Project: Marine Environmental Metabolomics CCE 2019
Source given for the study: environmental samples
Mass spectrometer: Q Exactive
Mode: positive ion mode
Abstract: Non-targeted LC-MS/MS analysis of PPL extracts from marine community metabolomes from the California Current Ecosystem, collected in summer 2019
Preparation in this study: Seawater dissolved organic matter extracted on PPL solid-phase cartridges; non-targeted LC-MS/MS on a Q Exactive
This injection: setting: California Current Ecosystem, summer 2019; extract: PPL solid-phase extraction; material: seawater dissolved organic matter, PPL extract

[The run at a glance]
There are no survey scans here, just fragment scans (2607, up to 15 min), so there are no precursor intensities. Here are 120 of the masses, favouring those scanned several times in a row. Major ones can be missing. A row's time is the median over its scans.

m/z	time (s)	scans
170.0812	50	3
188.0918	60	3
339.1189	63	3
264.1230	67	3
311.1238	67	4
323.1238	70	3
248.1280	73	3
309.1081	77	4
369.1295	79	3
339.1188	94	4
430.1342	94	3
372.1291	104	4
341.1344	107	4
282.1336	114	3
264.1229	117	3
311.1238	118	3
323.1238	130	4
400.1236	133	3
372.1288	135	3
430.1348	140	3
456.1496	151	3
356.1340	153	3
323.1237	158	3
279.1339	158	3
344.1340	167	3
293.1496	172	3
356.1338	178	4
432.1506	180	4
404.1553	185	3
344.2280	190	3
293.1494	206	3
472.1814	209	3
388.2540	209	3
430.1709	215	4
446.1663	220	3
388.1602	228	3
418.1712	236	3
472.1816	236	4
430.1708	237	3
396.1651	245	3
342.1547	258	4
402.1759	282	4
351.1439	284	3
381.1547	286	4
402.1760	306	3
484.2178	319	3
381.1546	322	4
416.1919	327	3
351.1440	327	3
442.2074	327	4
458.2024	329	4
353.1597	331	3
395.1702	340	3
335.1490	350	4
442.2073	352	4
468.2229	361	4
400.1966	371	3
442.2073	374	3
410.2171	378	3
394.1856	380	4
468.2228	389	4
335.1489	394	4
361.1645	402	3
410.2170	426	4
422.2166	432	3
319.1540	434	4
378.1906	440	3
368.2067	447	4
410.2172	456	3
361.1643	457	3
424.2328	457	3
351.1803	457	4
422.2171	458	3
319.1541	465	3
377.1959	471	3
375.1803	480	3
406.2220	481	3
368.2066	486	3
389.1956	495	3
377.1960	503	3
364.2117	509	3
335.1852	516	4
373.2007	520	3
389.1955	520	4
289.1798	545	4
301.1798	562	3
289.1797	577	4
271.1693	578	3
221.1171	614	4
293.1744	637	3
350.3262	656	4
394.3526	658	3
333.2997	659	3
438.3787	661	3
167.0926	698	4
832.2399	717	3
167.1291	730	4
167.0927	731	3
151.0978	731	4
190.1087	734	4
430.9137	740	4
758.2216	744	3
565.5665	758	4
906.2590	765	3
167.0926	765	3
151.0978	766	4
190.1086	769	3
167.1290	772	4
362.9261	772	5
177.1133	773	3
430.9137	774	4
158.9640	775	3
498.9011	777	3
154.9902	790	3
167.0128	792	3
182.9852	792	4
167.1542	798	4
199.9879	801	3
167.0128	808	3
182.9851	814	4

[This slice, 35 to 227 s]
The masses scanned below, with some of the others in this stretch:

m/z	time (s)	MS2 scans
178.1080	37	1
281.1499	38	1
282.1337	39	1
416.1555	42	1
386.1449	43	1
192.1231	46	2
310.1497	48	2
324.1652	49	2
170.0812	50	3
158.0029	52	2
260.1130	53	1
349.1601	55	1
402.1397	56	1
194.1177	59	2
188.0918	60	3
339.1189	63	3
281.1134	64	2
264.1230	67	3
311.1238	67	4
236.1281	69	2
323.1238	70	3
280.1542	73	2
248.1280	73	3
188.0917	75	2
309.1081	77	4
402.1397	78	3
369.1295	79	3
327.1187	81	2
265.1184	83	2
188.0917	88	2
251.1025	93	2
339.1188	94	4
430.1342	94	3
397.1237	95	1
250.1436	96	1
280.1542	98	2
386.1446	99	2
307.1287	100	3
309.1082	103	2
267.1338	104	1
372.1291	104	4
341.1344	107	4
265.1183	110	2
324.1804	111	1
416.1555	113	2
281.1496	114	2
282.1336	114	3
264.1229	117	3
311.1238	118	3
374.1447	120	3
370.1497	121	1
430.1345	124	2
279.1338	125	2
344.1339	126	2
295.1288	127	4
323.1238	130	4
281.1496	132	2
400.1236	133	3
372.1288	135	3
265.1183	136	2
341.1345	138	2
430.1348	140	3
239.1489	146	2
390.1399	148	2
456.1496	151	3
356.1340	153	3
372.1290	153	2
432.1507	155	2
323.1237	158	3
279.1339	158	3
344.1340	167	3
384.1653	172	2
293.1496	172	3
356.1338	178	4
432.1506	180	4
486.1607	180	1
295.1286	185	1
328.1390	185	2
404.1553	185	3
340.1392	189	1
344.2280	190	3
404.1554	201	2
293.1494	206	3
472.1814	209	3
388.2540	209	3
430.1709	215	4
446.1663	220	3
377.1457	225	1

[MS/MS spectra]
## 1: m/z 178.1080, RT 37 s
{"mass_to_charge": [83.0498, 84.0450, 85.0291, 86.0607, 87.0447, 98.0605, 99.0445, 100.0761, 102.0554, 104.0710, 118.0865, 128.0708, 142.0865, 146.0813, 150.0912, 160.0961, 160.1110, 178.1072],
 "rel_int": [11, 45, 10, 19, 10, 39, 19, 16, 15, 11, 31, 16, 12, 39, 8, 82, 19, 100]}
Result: Ion C7H16NO4+, likely [M+H]+ of C7H15NO4; structure open. Likely class: Organooxygen compounds.
Assigned peaks: m/z 178.1072 precursor; m/z 146.0813 C6H12NO3+ (loss of CH4O); m/z 142.0865 C7H12NO2+ (loss of 2 H2O); m/z 128.0708 C6H10NO2+; m/z 118.0865 C5H12NO2+ (loss of C2H4O2); m/z 104.0710 C4H10NO2+ (loss of C3H6O2); m/z 102.0554 C4H8NO2+ (loss of C3H8O2); m/z 100.0761 C5H10NO+ (loss of C2H6O3); m/z 99.0445 C5H7O2+; m/z 98.0605 C5H8NO+; m/z 87.0447 C4H7O2+ (loss of C3H9NO2); m/z 86.0607 C4H8NO+ (loss of C3H8O3); m/z 85.0291 C4H5O2+; m/z 84.0450 C4H6NO+; m/z 83.0498 C5H7O+

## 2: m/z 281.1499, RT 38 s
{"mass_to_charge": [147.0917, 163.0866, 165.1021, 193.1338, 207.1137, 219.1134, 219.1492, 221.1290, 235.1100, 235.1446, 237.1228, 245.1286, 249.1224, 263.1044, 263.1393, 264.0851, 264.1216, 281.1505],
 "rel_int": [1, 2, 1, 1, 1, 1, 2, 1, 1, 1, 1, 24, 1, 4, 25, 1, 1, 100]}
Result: Composition C14H21N2O4+; not identified further.
Assigned peaks: m/z 281.1505 precursor; m/z 263.1393 C14H19N2O3+ (loss of H2O); m/z 245.1286 C14H17N2O2+ (loss of 2 H2O); m/z 235.1446 C13H19N2O2+ (loss of CH2O2); m/z 219.1492 C13H19N2O+ (loss of CH2O3); m/z 219.1134 C12H15N2O2+ (loss of C2H6O2); m/z 207.1137 C11H15N2O2+ (loss of C3H6O2); m/z 193.1338 C11H17N2O+ (loss of C3H4O3); m/z 165.1021 C9H13N2O+; m/z 163.0866 C9H11N2O+; m/z 147.0917 C9H11N2+

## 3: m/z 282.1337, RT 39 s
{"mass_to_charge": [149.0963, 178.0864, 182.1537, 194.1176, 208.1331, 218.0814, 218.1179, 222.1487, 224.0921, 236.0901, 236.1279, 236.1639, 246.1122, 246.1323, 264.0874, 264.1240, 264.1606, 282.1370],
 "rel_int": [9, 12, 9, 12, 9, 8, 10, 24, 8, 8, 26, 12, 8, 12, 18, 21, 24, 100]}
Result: Ion C14H20NO5+, likely [M+H]+ of C14H19NO5; structure open.
Assigned peaks: m/z 282.1370 precursor; m/z 264.1240 C14H18NO4+ (loss of H2O); m/z 246.1122 C14H16NO3+ (loss of 2 H2O); m/z 236.1279 C13H18NO3+ (loss of CH2O2); m/z 224.0921 C11H14NO4+ (loss of C3H6O); m/z 218.1179 C13H16NO2+ (loss of CH2O2 + H2O); m/z 218.0814 C12H12NO3+; m/z 208.1331 C12H18NO2+ (loss of C2H2O3); m/z 194.1176 C11H16NO2+ (loss of C3H4O3); m/z 182.1537 C11H20NO+ (loss of C3O4); m/z 178.0864 C10H12NO2+; m/z 149.0963 C10H13O+

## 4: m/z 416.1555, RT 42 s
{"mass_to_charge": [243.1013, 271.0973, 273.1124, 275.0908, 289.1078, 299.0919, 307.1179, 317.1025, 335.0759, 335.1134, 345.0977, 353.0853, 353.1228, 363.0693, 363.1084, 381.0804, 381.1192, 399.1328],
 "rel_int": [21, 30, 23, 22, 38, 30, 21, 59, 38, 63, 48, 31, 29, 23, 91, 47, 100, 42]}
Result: Ion C18H26NO10+, likely [M+NH4]+ of C18H22O10; structure open.
Assigned peaks: m/z 381.1192 C18H21O9+ (loss of H2O + NH3); m/z 363.1084 C18H19O8+ (loss of 2 H2O + NH3); m/z 353.1228 C17H21O8+ (loss of CH5NO2); m/z 345.0977 C18H17O7+; m/z 335.1134 C17H19O7+; m/z 335.0759 C16H15O8+; m/z 317.1025 C17H17O6+; m/z 307.1179 C16H19O6+; m/z 299.0919 C17H15O5+; m/z 289.1078 C16H17O5+; m/z 273.1124 C16H17O4+; m/z 271.0973 C16H15O4+; m/z 243.1013 C15H15O3+

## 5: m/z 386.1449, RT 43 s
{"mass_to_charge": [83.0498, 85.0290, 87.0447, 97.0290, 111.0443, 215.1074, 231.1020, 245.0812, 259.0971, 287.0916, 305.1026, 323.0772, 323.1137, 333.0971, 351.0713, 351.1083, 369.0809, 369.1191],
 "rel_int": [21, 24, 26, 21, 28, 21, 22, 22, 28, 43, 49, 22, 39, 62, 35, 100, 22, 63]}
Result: Composition C17H24NO9+; not identified further.
Assigned peaks: m/z 369.1191 C17H21O9+ (loss of NH3); m/z 351.1083 C17H19O8+ (loss of H2O + NH3); m/z 333.0971 C17H17O7+ (loss of 2 H2O + NH3); m/z 323.1137 C16H19O7+ (loss of CH5NO2); m/z 323.0772 C15H15O8+; m/z 305.1026 C16H17O6+; m/z 287.0916 C16H15O5+; m/z 259.0971 C15H15O4+; m/z 245.0812 C14H13O4+; m/z 231.1020 C14H15O3+; m/z 215.1074 C14H15O2+; m/z 111.0443 C6H7O2+; m/z 97.0290 C5H5O2+; m/z 87.0447 C4H7O2+; m/z 85.0290 C4H5O2+; m/z 83.0498 C5H7O+

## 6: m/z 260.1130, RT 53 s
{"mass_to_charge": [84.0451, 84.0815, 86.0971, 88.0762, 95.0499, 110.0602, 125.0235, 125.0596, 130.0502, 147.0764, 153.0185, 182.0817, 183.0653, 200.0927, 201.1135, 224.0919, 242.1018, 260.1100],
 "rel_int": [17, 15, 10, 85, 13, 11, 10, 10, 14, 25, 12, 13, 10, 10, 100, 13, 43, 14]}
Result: Ion formula probably C11H18NO6+.
Assigned peaks: m/z 224.0919 C11H14NO4+ (loss of 2 H2O); m/z 201.1135 C10H17O4+ (loss of CHNO2); m/z 200.0927 C9H14NO4+ (loss of C2H4O2); m/z 183.0653 C9H11O4+ (loss of C2H7NO2); m/z 182.0817 C9H12NO3+ (loss of C2H6O3); m/z 130.0502 C5H8NO3+; m/z 125.0596 C7H9O2+; m/z 125.0235 C6H5O3+; m/z 110.0602 C6H8NO+; m/z 95.0499 C6H7O+; m/z 88.0762 C4H10NO+; m/z 86.0971 C5H12N+; m/z 84.0815 C5H10N+; m/z 84.0451 C4H6NO+

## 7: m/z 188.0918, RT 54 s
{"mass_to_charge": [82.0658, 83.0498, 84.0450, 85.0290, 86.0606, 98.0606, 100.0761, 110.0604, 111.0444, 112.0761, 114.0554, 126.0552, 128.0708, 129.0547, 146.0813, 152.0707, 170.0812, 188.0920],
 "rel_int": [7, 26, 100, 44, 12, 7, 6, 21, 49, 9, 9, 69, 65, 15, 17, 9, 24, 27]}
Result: Composition C8H14NO4+; not identified further. Likely class: Organooxygen compounds.
Assigned peaks: m/z 188.0920 precursor; m/z 170.0812 C8H12NO3+ (loss of H2O); m/z 152.0707 C8H10NO2+ (loss of 2 H2O); m/z 146.0813 C6H12NO3+ (loss of C2H2O); m/z 129.0547 C6H9O3+ (loss of C2H5NO); m/z 128.0708 C6H10NO2+ (loss of C2H4O2); m/z 126.0552 C6H8NO2+ (loss of C2H6O2); m/z 114.0554 C5H8NO2+ (loss of C3H6O2); m/z 112.0761 C6H10NO+ (loss of C2H4O3); m/z 111.0444 C6H7O2+ (loss of C2H7NO2); m/z 110.0604 C6H8NO+ (loss of C2H6O3); m/z 100.0761 C5H10NO+ (loss of C3H4O3); m/z 98.0606 C5H8NO+ (loss of C3H6O3); m/z 86.0606 C4H8NO+; m/z 85.0290 C4H5O2+; m/z 84.0450 C4H6NO+; m/z 83.0498 C5H7O+; m/z 82.0658 C5H8N+

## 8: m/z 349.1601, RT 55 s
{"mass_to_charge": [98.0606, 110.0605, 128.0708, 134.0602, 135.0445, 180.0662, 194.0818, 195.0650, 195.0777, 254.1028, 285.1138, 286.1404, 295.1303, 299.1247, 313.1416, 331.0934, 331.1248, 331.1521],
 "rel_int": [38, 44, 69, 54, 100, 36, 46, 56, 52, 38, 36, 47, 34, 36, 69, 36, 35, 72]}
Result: Ion formula probably C14H25N2O8+.
Assigned peaks: m/z 299.1247 C13H19N2O6+; m/z 295.1303 C14H19N2O5+ (loss of 3 H2O); m/z 254.1028 C12H16NO5+; m/z 180.0662 C9H10NO3+; m/z 135.0445 C8H7O2+; m/z 134.0602 C8H8NO+; m/z 128.0708 C6H10NO2+; m/z 110.0605 C6H8NO+; m/z 98.0606 C5H8NO+

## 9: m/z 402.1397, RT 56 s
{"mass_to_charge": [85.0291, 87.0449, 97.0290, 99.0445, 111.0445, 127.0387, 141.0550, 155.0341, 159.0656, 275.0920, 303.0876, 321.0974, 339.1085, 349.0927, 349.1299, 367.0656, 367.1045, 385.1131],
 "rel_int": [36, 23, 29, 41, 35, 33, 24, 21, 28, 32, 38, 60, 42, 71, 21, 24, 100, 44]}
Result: Ion C17H24NO10+, likely [M+NH4]+ of C17H20O10; structure open.
Assigned peaks: m/z 385.1131 C17H21O10+ (loss of NH3); m/z 367.1045 C17H19O9+ (loss of H2O + NH3); m/z 349.0927 C17H17O8+ (loss of 2 H2O + NH3); m/z 339.1085 C16H19O8+ (loss of CH5NO2); m/z 321.0974 C16H17O7+; m/z 303.0876 C16H15O6+; m/z 275.0920 C15H15O5+; m/z 159.0656 C7H11O4+; m/z 155.0341 C7H7O4+; m/z 141.0550 C7H9O3+; m/z 127.0387 C6H7O3+; m/z 111.0445 C6H7O2+; m/z 99.0445 C5H7O2+; m/z 97.0290 C5H5O2+; m/z 87.0449 C4H7O2+; m/z 85.0291 C4H5O2+

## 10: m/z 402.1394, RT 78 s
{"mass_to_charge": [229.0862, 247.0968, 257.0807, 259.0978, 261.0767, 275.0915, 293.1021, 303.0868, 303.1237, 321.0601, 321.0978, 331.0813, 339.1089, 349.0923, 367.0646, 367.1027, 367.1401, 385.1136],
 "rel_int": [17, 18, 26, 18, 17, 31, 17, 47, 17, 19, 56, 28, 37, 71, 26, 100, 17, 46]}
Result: Ion C17H24NO10+, likely [M+NH4]+ of C17H20O10; structure open.
Assigned peaks: m/z 385.1136 C17H21O10+ (loss of NH3); m/z 367.1027 C17H19O9+ (loss of H2O + NH3); m/z 349.0923 C17H17O8+ (loss of 2 H2O + NH3); m/z 339.1089 C16H19O8+ (loss of CH5NO2); m/z 331.0813 C17H15O7+; m/z 321.0978 C16H17O7+; m/z 303.0868 C16H15O6+; m/z 293.1021 C15H17O6+; m/z 275.0915 C15H15O5+; m/z 261.0767 C14H13O5+; m/z 259.0978 C15H15O4+; m/z 257.0807 C15H13O4+; m/z 247.0968 C14H15O4+; m/z 229.0862 C14H13O3+

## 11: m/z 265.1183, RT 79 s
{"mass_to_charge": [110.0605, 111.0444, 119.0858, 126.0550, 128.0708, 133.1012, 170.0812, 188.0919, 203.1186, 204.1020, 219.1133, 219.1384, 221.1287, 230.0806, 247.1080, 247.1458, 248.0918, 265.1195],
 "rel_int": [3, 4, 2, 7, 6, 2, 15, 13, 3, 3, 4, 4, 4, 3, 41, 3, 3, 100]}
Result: Composition C13H17N2O4+; not identified further.
Assigned peaks: m/z 265.1195 precursor; m/z 248.0918 C13H14NO4+ (loss of NH3); m/z 247.1080 C13H15N2O3+ (loss of H2O); m/z 221.1287 C12H17N2O2+ (loss of CO2); m/z 219.1133 C12H15N2O2+ (loss of CH2O2); m/z 204.1020 C12H14NO2+ (loss of CH3NO2); m/z 203.1186 C12H15N2O+ (loss of CH2O3); m/z 188.0919 C8H14NO4+ (loss of C5H3N); m/z 170.0812 C8H12NO3+ (loss of C5H5NO); m/z 133.1012 C10H13+; m/z 128.0708 C6H10NO2+; m/z 126.0550 C6H8NO2+; m/z 119.0858 C9H11+; m/z 111.0444 C6H7O2+; m/z 110.0605 C6H8NO+

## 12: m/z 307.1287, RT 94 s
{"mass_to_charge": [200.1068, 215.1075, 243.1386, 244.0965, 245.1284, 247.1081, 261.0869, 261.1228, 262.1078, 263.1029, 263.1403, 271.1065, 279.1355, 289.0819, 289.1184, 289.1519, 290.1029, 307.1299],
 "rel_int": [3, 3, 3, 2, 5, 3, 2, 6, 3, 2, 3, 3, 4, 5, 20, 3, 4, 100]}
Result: Composition C15H19N2O5+; not identified further.
Assigned peaks: m/z 307.1299 precursor; m/z 290.1029 C15H16NO5+ (loss of NH3); m/z 289.1184 C15H17N2O4+ (loss of H2O); m/z 279.1355 C14H19N2O4+ (loss of CO); m/z 263.1403 C14H19N2O3+ (loss of CO2); m/z 263.1029 C13H15N2O4+ (loss of C2H4O); m/z 262.1078 C14H16NO4+ (loss of CH3NO); m/z 261.0869 C13H13N2O4+ (loss of C2H6O); m/z 247.1081 C13H15N2O3+ (loss of C2H4O2); m/z 245.1284 C14H17N2O2+ (loss of CH2O3); m/z 244.0965 C14H14NO3+ (loss of CH5NO2); m/z 215.1075 C14H15O2+ (loss of CH4N2O3); m/z 200.1068 C13H14NO+

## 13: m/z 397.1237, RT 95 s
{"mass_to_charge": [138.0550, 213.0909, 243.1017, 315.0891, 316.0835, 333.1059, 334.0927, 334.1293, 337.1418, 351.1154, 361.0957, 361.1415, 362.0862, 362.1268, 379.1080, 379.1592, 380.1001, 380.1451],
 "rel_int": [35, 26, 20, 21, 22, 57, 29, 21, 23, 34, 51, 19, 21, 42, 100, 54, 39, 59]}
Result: By mass alone: 138.0550 C7H8NO2+. Formula: undetermined. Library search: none.

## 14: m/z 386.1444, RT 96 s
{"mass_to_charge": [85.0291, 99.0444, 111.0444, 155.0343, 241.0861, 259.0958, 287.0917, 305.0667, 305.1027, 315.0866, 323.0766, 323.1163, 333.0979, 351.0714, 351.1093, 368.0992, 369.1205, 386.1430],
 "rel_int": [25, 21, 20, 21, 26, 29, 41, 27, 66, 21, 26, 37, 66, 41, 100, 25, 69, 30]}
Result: Ion C17H24NO9+, likely [M+NH4]+ of C17H20O9; structure open.
Assigned peaks: m/z 386.1430 precursor; m/z 351.1093 C17H19O8+ (loss of H2O + NH3); m/z 333.0979 C17H17O7+ (loss of 2 H2O + NH3); m/z 323.0766 C15H15O8+; m/z 315.0866 C17H15O6+; m/z 305.1027 C16H17O6+; m/z 305.0667 C15H13O7+; m/z 287.0917 C16H15O5+; m/z 241.0861 C15H13O3+; m/z 155.0343 C7H7O4+; m/z 111.0444 C6H7O2+; m/z 99.0444 C5H7O2+; m/z 85.0291 C4H5O2+

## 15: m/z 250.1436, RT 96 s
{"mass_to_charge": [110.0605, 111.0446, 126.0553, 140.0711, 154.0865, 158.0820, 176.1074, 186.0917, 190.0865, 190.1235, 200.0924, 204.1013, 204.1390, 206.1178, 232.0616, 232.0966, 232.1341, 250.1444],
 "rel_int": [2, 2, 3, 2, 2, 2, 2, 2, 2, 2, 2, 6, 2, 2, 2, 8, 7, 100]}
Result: Composition C14H20NO3+; not identified further.
Assigned peaks: m/z 250.1444 precursor; m/z 232.1341 C14H18NO2+ (loss of H2O); m/z 206.1178 C12H16NO2+ (loss of C2H4O); m/z 204.1390 C13H18NO+ (loss of CH2O2); m/z 190.1235 C12H16NO+ (loss of C2H4O2); m/z 190.0865 C11H12NO2+ (loss of C3H8O); m/z 186.0917 C12H12NO+; m/z 176.1074 C11H14NO+ (loss of C3H6O2); m/z 158.0820 C7H12NO3+ (loss of C7H8); m/z 154.0865 C8H12NO2+ (loss of C6H8O); m/z 140.0711 C7H10NO2+; m/z 126.0553 C6H8NO2+; m/z 111.0446 C6H7O2+; m/z 110.0605 C6H8NO+

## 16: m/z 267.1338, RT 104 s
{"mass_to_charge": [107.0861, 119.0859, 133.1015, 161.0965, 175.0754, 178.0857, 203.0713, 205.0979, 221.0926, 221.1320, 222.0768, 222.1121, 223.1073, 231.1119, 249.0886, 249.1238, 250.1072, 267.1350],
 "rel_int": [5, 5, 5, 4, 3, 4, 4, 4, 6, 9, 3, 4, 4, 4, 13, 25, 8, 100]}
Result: Ion formula probably C13H19N2O4+.
Assigned peaks: m/z 267.1350 precursor; m/z 250.1072 C13H16NO4+ (loss of NH3); m/z 249.1238 C13H17N2O3+ (loss of H2O); m/z 223.1073 C11H15N2O3+ (loss of C2H4O); m/z 222.1121 C12H16NO3+ (loss of CH3NO); m/z 222.0768 C11H12NO4+ (loss of C2H7N); m/z 221.0926 C11H13N2O3+ (loss of C2H6O); m/z 205.0979 C11H13N2O2+ (loss of C2H6O2); m/z 203.0713 C12H11O3+; m/z 178.0857 C10H12NO2+ (loss of C3H7NO2); m/z 175.0754 C11H11O2+ (loss of C2H8N2O2); m/z 161.0965 C11H13O+; m/z 133.1015 C10H13+; m/z 119.0859 C9H11+; m/z 107.0861 C8H11+

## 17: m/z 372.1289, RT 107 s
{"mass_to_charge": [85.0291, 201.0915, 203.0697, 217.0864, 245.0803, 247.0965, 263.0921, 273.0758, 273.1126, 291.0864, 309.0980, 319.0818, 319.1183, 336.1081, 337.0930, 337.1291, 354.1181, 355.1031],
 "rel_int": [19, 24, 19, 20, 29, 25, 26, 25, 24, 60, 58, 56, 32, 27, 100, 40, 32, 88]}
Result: Composition C16H22NO9+; not identified further.
Assigned peaks: m/z 355.1031 C16H19O9+ (loss of NH3); m/z 354.1181 C16H20NO8+ (loss of H2O); m/z 337.0930 C16H17O8+ (loss of H2O + NH3); m/z 336.1081 C16H18NO7+ (loss of 2 H2O); m/z 319.0818 C16H15O7+ (loss of 2 H2O + NH3); m/z 309.0980 C15H17O7+ (loss of CH5NO2); m/z 291.0864 C15H15O6+; m/z 273.0758 C15H13O5+; m/z 263.0921 C14H15O5+; m/z 247.0965 C14H15O4+; m/z 217.0864 C13H13O3+; m/z 201.0915 C13H13O2+; m/z 85.0291 C4H5O2+

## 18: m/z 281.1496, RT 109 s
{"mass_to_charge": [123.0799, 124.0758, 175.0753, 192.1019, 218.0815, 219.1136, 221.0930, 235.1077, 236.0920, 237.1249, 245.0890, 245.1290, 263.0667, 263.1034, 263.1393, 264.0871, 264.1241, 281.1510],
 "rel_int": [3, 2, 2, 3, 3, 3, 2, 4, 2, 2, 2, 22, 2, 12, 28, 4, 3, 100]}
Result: Composition C14H21N2O4+; not identified further.
Assigned peaks: m/z 281.1510 precursor; m/z 264.1241 C14H18NO4+ (loss of NH3); m/z 263.1393 C14H19N2O3+ (loss of H2O); m/z 245.1290 C14H17N2O2+ (loss of 2 H2O); m/z 237.1249 C12H17N2O3+ (loss of C2H4O); m/z 236.0920 C12H14NO4+ (loss of C2H7N); m/z 235.1077 C12H15N2O3+ (loss of C2H6O); m/z 221.0930 C11H13N2O3+ (loss of C3H8O); m/z 219.1136 C12H15N2O2+ (loss of C2H6O2); m/z 218.0815 C12H12NO3+; m/z 192.1019 C11H14NO2+ (loss of C3H7NO2); m/z 175.0753 C11H11O2+; m/z 124.0758 C7H10NO+; m/z 123.0799 C8H11O+
Structure candidates for C14H20N2O4 [M+H]+, most likely first: NCCCC(NC(Cc1ccccc1)C(=O)O)C(=O)O, p=15%; 2,5-bis(propylamino)terephthalic acid, CCCNc1cc(C(=O)O)c(NCCC)cc1C(=O)O, p=9%; something else, p=76%

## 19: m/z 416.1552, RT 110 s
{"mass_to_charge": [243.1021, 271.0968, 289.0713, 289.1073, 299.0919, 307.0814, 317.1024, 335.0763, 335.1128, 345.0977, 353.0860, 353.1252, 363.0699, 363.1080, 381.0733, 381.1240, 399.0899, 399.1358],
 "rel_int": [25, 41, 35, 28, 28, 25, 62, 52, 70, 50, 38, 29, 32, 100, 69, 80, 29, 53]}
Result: Ion C18H26NO10+, likely [M+NH4]+ of C18H22O10; structure open.
Assigned peaks: m/z 363.1080 C18H19O8+ (loss of 2 H2O + NH3); m/z 345.0977 C18H17O7+; m/z 335.1128 C17H19O7+; m/z 335.0763 C16H15O8+; m/z 317.1024 C17H17O6+; m/z 307.0814 C15H15O7+; m/z 299.0919 C17H15O5+; m/z 289.1073 C16H17O5+; m/z 289.0713 C15H13O6+; m/z 271.0968 C16H15O4+; m/z 243.1021 C15H15O3+

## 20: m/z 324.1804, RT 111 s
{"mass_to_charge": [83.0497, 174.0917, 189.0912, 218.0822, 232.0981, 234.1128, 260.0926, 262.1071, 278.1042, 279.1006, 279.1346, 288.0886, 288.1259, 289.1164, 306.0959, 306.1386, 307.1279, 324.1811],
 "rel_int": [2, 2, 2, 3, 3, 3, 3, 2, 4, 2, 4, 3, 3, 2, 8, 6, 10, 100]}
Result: By mass alone: 83.0497 C5H7O+. Formula: undetermined. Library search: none.

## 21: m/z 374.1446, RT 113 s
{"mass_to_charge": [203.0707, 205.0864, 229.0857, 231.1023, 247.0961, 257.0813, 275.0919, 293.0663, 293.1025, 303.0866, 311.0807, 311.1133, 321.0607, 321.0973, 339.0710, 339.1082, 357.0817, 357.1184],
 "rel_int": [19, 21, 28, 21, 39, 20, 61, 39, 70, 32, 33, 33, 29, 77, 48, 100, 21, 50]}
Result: Ion C16H24NO9+, likely [M+NH4]+ of C16H20O9; structure open.
Assigned peaks: m/z 357.1184 C16H21O9+ (loss of NH3); m/z 339.1082 C16H19O8+ (loss of H2O + NH3); m/z 321.0973 C16H17O7+ (loss of 2 H2O + NH3); m/z 311.1133 C15H19O7+ (loss of CH5NO2); m/z 303.0866 C16H15O6+; m/z 293.1025 C15H17O6+; m/z 293.0663 C14H13O7+; m/z 275.0919 C15H15O5+; m/z 257.0813 C15H13O4+; m/z 247.0961 C14H15O4+; m/z 231.1023 C14H15O3+; m/z 229.0857 C14H13O3+; m/z 205.0864 C12H13O3+; m/z 203.0707 C12H11O3+

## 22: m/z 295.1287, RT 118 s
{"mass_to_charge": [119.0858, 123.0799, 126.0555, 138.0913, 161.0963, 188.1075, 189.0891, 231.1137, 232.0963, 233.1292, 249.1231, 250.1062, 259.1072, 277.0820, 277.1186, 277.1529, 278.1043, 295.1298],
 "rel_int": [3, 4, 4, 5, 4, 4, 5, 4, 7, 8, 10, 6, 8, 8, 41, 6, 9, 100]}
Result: Composition C14H19N2O5+; not identified further.
Assigned peaks: m/z 295.1298 precursor; m/z 277.1186 C14H17N2O4+ (loss of H2O); m/z 249.1231 C13H17N2O3+ (loss of CH2O2); m/z 233.1292 C13H17N2O2+ (loss of CH2O3); m/z 231.1137 C13H15N2O2+ (loss of CH2O2 + H2O); m/z 188.1075 C12H14NO+; m/z 161.0963 C11H13O+; m/z 138.0913 C8H12NO+; m/z 126.0555 C6H8NO2+; m/z 123.0799 C8H11O+; m/z 119.0858 C9H11+

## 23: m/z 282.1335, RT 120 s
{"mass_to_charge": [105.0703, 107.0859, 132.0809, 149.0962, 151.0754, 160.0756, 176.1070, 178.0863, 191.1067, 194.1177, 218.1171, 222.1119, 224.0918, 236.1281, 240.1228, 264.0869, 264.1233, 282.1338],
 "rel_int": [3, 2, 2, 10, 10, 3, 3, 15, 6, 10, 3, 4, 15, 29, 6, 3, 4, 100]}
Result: Ion C14H20NO5+, likely [M+H]+ of C14H19NO5; structure open. Likely class: Carboxylic acids and derivatives.
Assigned peaks: m/z 282.1338 precursor; m/z 264.1233 C14H18NO4+ (loss of H2O); m/z 240.1228 C12H18NO4+ (loss of C2H2O); m/z 236.1281 C13H18NO3+ (loss of CH2O2); m/z 224.0918 C11H14NO4+ (loss of C3H6O); m/z 218.1171 C13H16NO2+ (loss of CH2O2 + H2O); m/z 194.1177 C11H16NO2+ (loss of C3H4O3); m/z 191.1067 C12H15O2+ (loss of C2H5NO3); m/z 178.0863 C10H12NO2+; m/z 176.1070 C11H14NO+; m/z 160.0756 C10H10NO+; m/z 151.0754 C9H11O2+; m/z 149.0962 C10H13O+; m/z 132.0809 C9H10N+; m/z 107.0859 C8H11+; m/z 105.0703 C8H9+
Structure candidates for C14H19NO5 [M+H]+, most likely first: CC(=O)C=CC=C(C)C1CNC(C(=O)O)C1CC(=O)O (in silico), p=22%; something else, p=78%

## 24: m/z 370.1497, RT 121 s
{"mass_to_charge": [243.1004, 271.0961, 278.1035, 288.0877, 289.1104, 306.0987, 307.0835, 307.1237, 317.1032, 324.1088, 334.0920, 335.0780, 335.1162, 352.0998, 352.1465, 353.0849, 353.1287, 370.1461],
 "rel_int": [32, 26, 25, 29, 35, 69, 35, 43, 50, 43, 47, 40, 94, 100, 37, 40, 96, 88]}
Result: Losses from the precursor: C2H6O to 324.1088. Formula: undetermined. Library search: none.

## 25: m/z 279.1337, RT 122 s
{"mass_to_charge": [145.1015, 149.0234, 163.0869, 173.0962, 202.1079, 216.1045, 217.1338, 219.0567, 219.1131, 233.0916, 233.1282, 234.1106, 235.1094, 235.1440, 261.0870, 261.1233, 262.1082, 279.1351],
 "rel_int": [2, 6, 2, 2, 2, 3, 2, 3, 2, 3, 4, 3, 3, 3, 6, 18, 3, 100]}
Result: Composition C14H19N2O4+; not identified further.
Assigned peaks: m/z 279.1351 precursor; m/z 262.1082 C14H16NO4+ (loss of NH3); m/z 261.1233 C14H17N2O3+ (loss of H2O); m/z 235.1440 C13H19N2O2+ (loss of CO2); m/z 233.1282 C13H17N2O2+ (loss of CH2O2); m/z 233.0916 C12H13N2O3+ (loss of C2H6O); m/z 219.1131 C12H15N2O2+ (loss of C2H4O2); m/z 217.1338 C13H17N2O+ (loss of CH2O3); m/z 202.1079 C9H16NO4+ (loss of C5H3N); m/z 163.0869 C9H11N2O+; m/z 149.0234 C8H5O3+

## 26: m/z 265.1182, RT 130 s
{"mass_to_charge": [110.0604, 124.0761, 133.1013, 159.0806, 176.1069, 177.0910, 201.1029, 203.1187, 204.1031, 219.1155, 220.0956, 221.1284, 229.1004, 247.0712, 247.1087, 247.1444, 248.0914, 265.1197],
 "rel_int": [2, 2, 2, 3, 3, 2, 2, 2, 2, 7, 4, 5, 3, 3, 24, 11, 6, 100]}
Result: Composition C13H17N2O4+; not identified further.
Assigned peaks: m/z 265.1197 precursor; m/z 248.0914 C13H14NO4+ (loss of NH3); m/z 247.1087 C13H15N2O3+ (loss of H2O); m/z 221.1284 C12H17N2O2+ (loss of CO2); m/z 204.1031 C12H14NO2+ (loss of CH3NO2); m/z 203.1187 C12H15N2O+ (loss of CH2O3); m/z 201.1029 C12H13N2O+ (loss of CH2O2 + H2O); m/z 177.0910 C11H13O2+ (loss of C2H4N2O2); m/z 176.1069 C11H14NO+ (loss of C2H3NO3); m/z 159.0806 C11H11O+; m/z 133.1013 C10H13+; m/z 124.0761 C7H10NO+; m/z 110.0604 C6H8NO+

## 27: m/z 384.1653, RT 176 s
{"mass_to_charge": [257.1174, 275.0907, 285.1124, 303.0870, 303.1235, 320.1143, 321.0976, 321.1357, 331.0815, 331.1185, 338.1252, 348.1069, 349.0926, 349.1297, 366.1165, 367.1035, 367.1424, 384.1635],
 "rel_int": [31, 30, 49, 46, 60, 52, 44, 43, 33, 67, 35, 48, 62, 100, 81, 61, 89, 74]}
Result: Losses from the precursor: H2O + NH3 to 349.1297, C2H6O to 338.1252. Formula: undetermined. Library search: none.

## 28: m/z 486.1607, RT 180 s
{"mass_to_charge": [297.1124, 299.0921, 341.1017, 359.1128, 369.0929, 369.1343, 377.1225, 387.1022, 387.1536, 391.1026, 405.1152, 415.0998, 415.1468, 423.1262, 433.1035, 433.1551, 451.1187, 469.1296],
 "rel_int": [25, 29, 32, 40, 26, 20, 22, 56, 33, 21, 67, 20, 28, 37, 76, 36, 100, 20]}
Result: Composition C21H28NO12+; not identified further.

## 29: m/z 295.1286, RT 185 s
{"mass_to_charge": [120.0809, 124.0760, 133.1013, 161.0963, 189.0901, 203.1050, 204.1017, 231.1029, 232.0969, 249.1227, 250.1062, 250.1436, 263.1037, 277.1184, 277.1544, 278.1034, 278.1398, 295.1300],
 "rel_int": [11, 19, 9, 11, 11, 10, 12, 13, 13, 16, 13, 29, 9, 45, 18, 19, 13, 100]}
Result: Tentatively NC(=O)CCC(NC(Cc1ccccc1)C(=O)O)C(=O)O or a related isomer (C14H18N2O5, [M+H]+).
Assigned peaks: m/z 295.1300 precursor; m/z 278.1034 C14H16NO5+ (loss of NH3); m/z 277.1184 C14H17N2O4+ (loss of H2O); m/z 263.1037 C13H15N2O4+ (loss of CH4O); m/z 232.0969 C13H14NO3+ (loss of CH5NO2); m/z 204.1017 C12H14NO2+ (loss of C2H5NO3); m/z 161.0963 C11H13O+; m/z 133.1013 C10H13+; m/z 124.0760 C7H10NO+; m/z 120.0809 C8H10N+
Structure candidates for C14H18N2O5 [M+H]+, most likely first: NC(=O)CCC(NC(Cc1ccccc1)C(=O)O)C(=O)O, p=27%; Glutamylphenylalanine, NC(CCC(=O)NC(Cc1ccccc1)C(=O)O)C(=O)O, p=5%; something else, p=68%

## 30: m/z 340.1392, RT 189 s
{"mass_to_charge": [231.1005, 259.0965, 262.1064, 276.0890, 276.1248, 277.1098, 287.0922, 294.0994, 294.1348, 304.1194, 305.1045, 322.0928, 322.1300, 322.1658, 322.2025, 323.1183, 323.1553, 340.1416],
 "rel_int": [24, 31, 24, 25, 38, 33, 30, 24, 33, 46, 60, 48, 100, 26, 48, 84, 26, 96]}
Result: Composition C16H22NO7+; not identified further.

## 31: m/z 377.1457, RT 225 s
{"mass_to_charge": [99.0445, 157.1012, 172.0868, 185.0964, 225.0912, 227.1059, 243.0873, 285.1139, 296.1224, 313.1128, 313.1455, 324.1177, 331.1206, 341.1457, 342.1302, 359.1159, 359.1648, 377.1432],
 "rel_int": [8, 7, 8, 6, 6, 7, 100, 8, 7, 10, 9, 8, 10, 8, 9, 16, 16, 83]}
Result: By mass alone: 172.0868 C10H10N3+, 99.0445 C5H7O2+. Ranked ion formulas (unconfirmed): C17H21N4O6+, score 0.16. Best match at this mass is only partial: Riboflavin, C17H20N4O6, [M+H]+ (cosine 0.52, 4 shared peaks).

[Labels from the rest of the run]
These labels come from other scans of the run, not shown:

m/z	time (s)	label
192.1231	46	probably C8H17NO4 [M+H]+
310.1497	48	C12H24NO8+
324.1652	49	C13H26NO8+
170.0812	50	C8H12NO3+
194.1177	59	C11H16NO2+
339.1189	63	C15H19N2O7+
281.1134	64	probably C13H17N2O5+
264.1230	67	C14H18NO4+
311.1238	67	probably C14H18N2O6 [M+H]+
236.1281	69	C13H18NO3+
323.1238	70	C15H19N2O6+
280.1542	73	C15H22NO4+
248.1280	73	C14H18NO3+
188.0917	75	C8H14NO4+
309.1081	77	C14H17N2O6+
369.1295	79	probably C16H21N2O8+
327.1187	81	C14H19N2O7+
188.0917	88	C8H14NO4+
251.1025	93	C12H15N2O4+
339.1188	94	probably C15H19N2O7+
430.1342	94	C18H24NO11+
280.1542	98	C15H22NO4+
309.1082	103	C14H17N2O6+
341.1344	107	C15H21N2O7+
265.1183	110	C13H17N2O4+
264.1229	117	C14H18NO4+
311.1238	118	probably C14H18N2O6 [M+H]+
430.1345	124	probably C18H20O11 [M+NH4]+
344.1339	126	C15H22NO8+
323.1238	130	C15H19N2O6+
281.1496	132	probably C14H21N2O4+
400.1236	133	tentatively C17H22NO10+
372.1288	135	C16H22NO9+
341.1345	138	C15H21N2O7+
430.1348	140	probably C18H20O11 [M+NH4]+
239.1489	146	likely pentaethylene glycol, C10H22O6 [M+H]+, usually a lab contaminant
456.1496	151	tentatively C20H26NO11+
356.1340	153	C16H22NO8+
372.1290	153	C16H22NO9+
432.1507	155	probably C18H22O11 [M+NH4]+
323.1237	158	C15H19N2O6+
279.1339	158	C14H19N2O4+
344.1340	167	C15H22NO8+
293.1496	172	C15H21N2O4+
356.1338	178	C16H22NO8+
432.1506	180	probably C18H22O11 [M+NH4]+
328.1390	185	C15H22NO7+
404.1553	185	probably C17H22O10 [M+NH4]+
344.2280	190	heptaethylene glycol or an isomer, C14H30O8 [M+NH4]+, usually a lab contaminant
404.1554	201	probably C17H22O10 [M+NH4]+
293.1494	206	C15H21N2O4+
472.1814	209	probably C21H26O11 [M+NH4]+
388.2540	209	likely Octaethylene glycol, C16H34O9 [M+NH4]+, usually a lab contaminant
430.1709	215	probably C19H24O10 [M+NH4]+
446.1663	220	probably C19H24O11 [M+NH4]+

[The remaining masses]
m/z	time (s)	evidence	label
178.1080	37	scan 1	probably C7H15NO4 [M+H]+
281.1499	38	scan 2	C14H21N2O4+
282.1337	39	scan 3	probably C14H19NO5 [M+H]+
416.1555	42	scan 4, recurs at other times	probably C18H22O10 [M+NH4]+ (perhaps background, or a peak's tail)
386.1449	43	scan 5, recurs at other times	C17H24NO9+ (perhaps background, or a peak's tail)
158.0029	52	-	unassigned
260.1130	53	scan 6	tentatively C11H18NO6+
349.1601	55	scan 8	tentatively C14H25N2O8+
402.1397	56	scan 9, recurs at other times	probably C17H20O10 [M+NH4]+ (perhaps background, or a peak's tail)
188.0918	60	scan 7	C8H14NO4+
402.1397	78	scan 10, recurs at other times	probably C17H20O10 [M+NH4]+ (perhaps background, or a peak's tail)
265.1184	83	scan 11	C13H17N2O4+
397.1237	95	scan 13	unassigned
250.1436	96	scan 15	C14H20NO3+
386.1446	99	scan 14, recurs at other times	probably C17H20O9 [M+NH4]+ (perhaps background, or a peak's tail)
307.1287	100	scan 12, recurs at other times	C15H19N2O5+ (perhaps background, or a peak's tail)
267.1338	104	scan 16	tentatively C13H19N2O4+
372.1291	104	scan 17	C16H22NO9+
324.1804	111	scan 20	unassigned
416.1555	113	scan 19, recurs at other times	probably C18H22O10 [M+NH4]+ (perhaps background, or a peak's tail)
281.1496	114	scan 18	C14H21N2O4+
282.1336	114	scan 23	probably C14H19NO5 [M+H]+
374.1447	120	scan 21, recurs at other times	probably C16H20O9 [M+NH4]+ (perhaps background, or a peak's tail)
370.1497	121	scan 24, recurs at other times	unassigned (perhaps background, or a peak's tail)
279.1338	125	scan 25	C14H19N2O4+
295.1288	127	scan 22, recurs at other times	C14H19N2O5+ (perhaps background, or a peak's tail)
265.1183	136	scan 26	C13H17N2O4+
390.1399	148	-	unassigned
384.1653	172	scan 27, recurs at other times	unassigned (perhaps background, or a peak's tail)
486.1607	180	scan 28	probably C21H28NO12+
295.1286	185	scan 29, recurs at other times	tentatively NC(=O)CCC(NC(Cc1ccccc1)C(=O)O)C(=O)O or an isomer, C14H18N2O5 [M+H]+ (perhaps background, or a peak's tail)
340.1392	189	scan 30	probably C16H22NO7+
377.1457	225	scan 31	unassigned